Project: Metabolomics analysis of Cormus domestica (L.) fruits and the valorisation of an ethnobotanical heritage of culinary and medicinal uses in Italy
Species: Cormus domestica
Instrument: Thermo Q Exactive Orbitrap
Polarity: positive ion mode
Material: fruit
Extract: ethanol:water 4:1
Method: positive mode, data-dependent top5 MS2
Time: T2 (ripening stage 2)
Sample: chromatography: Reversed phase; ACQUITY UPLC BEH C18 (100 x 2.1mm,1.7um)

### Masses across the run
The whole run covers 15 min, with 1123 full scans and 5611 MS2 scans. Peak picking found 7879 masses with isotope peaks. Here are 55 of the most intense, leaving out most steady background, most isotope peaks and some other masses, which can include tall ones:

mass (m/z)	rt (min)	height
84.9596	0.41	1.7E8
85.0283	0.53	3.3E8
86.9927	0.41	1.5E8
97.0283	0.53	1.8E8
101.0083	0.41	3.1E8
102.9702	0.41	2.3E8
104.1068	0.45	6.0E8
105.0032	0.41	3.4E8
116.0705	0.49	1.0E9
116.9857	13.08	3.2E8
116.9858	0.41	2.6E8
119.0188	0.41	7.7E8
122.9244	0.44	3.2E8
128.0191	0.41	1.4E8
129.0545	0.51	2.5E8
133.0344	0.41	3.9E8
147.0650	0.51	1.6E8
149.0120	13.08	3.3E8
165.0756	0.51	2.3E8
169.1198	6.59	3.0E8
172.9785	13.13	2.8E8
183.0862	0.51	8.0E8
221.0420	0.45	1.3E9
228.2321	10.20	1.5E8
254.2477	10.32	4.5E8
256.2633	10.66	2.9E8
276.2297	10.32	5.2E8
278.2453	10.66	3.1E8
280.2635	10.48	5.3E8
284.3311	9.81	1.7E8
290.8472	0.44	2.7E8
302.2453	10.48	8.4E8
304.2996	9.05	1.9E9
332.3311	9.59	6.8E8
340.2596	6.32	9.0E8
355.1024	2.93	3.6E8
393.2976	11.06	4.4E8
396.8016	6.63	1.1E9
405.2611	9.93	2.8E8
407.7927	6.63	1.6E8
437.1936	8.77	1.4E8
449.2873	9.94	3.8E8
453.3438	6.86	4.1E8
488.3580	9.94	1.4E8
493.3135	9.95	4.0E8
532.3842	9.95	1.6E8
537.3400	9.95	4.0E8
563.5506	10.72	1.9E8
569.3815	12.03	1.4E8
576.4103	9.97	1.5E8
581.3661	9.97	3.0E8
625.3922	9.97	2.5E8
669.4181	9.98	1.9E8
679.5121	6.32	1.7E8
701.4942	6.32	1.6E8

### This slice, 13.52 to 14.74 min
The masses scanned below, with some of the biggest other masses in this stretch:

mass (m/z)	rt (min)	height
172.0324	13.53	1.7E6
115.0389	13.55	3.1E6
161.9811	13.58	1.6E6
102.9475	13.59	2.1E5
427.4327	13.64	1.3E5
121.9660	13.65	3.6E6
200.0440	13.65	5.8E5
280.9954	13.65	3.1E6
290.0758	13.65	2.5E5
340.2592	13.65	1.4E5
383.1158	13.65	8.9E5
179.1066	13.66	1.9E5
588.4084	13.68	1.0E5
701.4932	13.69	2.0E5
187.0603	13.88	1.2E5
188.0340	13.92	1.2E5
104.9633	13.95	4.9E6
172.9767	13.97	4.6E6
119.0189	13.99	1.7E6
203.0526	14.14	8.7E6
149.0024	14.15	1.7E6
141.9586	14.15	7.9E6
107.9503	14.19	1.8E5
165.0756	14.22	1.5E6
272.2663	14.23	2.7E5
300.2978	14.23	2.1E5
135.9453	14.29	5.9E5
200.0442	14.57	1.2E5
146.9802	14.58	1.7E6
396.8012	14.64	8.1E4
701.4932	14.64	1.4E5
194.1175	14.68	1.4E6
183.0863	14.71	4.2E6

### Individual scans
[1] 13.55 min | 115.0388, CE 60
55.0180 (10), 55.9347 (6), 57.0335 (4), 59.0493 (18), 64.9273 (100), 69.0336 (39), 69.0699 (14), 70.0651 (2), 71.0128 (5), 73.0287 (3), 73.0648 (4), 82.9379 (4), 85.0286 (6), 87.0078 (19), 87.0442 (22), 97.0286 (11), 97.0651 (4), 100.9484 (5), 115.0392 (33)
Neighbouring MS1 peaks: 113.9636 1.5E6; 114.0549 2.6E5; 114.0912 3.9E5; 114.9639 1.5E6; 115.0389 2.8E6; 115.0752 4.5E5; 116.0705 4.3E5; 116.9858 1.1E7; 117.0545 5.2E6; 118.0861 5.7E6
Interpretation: Losses from the precursor: H2O to 97.0286, CO to 87.0442, C2H4 to 87.0078, CH2O2 to 69.0336. C5H7O3+; most likely C5H6O3 as [M+H]+. No structure assigned.
Chance of each structure for C5H6O3 [M+H]+: 0.20 CC1=C(O)C(=O)CO1 | 0.05 2H-pyran-4,5-diol, OC1=CCOC=C1O | 0.03 1,4-dioxepin-6-one, O=C1COC=COC1 | 0.72 other

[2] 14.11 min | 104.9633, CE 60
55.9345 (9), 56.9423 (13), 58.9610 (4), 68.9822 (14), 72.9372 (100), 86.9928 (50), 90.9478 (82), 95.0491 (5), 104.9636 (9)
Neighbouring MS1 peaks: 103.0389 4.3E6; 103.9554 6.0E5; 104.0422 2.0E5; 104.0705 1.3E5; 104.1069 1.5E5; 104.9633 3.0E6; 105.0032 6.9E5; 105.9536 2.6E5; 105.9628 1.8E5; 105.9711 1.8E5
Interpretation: Likely inorganic or metal-containing ion.

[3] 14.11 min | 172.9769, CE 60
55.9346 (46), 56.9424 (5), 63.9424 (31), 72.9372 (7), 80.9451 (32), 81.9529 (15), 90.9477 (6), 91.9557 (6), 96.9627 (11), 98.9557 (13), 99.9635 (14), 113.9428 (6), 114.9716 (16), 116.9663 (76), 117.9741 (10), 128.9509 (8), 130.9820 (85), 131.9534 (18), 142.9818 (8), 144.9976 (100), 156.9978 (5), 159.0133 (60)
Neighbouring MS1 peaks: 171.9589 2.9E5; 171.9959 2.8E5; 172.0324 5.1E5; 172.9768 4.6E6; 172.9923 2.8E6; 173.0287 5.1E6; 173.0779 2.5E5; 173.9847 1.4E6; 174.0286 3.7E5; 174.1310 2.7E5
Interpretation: Likely inorganic or metal-containing ion. The spectrum may be mixed.

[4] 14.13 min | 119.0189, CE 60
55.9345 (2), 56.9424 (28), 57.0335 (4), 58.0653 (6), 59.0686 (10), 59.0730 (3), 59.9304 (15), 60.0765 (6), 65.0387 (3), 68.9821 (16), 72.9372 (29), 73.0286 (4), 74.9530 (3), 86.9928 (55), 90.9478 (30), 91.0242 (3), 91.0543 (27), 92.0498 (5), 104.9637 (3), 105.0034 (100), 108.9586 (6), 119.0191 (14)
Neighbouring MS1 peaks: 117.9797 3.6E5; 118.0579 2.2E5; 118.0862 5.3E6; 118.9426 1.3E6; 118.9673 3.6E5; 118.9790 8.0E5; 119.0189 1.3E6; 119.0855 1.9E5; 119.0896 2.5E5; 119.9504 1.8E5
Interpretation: Likely magnesium adduct ion: MgC2H7O4+. The spectrum may be mixed.

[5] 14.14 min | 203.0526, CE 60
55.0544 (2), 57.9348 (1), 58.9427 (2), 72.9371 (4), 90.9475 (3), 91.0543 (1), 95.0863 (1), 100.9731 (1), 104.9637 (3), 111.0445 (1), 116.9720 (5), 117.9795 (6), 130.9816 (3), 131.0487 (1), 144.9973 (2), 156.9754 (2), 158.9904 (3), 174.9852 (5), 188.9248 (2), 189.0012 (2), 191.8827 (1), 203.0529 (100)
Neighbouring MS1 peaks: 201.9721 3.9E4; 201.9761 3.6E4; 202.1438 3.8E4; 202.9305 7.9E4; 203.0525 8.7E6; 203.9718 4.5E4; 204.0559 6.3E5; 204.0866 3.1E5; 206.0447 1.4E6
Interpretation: Tentative composition C6H12NaO6+. A better scan would help confirm this.

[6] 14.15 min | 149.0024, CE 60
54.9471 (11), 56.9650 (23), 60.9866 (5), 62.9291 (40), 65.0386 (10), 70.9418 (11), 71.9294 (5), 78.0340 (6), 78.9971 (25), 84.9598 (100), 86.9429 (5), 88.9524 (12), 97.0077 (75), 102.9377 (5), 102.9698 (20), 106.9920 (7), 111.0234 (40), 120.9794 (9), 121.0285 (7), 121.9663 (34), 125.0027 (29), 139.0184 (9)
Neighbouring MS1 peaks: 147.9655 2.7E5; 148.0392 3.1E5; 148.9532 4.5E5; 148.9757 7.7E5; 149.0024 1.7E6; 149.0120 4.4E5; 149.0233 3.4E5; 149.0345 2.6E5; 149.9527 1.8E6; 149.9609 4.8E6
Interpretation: No confident formula. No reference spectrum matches. The spectrum may be mixed.

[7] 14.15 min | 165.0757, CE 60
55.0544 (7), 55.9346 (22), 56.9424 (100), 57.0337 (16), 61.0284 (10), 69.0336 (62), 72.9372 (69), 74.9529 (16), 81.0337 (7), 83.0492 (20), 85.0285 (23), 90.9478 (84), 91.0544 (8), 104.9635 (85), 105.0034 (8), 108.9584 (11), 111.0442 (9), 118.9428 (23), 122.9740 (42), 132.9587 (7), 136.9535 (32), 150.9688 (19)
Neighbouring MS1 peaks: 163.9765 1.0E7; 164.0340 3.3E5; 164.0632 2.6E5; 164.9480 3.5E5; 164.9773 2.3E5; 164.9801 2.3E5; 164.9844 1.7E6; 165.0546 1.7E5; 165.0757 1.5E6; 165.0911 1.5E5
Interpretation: C6H13O5+; most likely C6H12O5 as [M+H]+. No structure assigned. Some main peaks are unassigned, so the spectrum may be mixed. The spectrum may be mixed.

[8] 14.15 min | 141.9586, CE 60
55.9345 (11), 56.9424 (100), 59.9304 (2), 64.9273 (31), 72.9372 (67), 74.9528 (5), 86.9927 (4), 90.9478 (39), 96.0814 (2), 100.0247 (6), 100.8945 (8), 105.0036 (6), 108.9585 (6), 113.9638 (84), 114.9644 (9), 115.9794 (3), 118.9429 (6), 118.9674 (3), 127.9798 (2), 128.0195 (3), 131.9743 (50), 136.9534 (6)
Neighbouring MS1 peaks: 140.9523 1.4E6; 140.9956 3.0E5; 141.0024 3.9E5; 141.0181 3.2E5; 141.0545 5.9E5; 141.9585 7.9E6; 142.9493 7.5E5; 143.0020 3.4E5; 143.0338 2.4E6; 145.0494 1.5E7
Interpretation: Likely inorganic or metal-containing ion.

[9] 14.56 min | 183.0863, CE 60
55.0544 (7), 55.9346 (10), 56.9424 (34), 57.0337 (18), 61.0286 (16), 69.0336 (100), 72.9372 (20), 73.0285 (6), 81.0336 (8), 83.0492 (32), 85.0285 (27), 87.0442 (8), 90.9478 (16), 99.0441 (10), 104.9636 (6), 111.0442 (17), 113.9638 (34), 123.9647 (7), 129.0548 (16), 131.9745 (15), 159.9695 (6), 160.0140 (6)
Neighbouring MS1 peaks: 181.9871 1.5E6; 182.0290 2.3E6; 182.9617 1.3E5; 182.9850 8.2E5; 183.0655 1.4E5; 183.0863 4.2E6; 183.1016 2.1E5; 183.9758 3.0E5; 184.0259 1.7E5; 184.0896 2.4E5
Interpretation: Fragment formulas: 85.0285 C4H5O2+, 83.0492 C5H7O+, 69.0336 C4H5O+. C6H15O6+; most likely C6H14O6 as [M+H]+. No structure assigned.
Chance of each structure for C6H14O6 [M+H]+: 0.44 Mannitol, OCC(O)C(O)C(O)C(O)CO | 0.56 other

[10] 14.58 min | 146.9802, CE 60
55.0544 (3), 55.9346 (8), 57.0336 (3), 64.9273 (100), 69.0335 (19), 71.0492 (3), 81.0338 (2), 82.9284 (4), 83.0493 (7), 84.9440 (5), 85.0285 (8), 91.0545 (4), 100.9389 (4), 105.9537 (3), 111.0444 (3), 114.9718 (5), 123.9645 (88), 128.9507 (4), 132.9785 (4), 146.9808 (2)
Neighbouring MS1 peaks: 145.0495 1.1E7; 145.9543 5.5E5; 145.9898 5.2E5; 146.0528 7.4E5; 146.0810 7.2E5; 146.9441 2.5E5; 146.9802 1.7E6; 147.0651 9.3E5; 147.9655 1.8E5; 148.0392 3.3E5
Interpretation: Likely inorganic or metal-containing ion. The spectrum may be mixed.

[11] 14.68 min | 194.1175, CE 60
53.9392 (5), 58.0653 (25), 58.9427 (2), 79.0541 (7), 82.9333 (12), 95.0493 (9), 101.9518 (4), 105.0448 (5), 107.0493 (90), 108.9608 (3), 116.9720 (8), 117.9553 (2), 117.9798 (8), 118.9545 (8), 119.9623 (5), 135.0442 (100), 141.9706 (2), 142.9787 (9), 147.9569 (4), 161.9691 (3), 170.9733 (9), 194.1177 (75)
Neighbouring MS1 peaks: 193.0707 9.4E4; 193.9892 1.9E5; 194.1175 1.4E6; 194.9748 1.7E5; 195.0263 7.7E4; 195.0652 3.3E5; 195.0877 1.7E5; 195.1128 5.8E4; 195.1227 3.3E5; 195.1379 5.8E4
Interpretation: Fragments: 135.0442 C8H7O2+, 107.0493 C7H7O+, 58.0653 C3H8N+. Ion formula C11H16NO2+; adduct and structure open.
Chance of each structure for C11H16NO2 [M]+: 0.21 (4-carboxyphenyl)methyl-trimethylazanium, C[N+](C)(C)Cc1ccc(C(=O)O)cc1 | 0.05 C[N+](C)(C)CC(=O)c1ccc(O)cc1 (in silico) | 0.74 other

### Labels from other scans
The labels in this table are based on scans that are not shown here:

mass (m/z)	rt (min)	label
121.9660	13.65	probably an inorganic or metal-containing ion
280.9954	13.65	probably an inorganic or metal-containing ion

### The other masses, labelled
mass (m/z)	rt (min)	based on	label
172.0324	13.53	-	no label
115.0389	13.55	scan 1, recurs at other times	probably C5H6O3 [M+H]+ (perhaps background, or a peak's tail)
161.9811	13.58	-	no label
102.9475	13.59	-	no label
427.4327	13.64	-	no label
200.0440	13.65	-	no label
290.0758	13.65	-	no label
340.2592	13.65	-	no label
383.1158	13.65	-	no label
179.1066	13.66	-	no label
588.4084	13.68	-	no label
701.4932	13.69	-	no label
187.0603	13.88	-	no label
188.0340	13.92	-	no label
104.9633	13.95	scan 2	probably an inorganic or metal-containing ion
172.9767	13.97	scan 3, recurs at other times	probably an inorganic or metal-containing ion (perhaps background, or a peak's tail)
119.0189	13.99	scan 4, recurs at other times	probably a magnesium adduct ion (perhaps background, or a peak's tail)
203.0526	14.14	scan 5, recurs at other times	tentatively C6H12NaO6+ (perhaps background, or a peak's tail)
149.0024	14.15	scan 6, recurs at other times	no label (perhaps background, or a peak's tail)
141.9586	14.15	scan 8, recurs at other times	probably an inorganic or metal-containing ion (perhaps background, or a peak's tail)
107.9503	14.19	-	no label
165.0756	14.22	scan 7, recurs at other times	probably C6H12O5 [M+H]+ (the spectrum may be mixed) (perhaps background, or a peak's tail)
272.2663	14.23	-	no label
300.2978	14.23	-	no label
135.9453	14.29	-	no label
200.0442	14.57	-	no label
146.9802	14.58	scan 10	probably an inorganic or metal-containing ion
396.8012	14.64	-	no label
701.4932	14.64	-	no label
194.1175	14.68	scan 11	C11H16NO2+
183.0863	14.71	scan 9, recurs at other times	probably C6H14O6 [M+H]+ (perhaps background, or a peak's tail)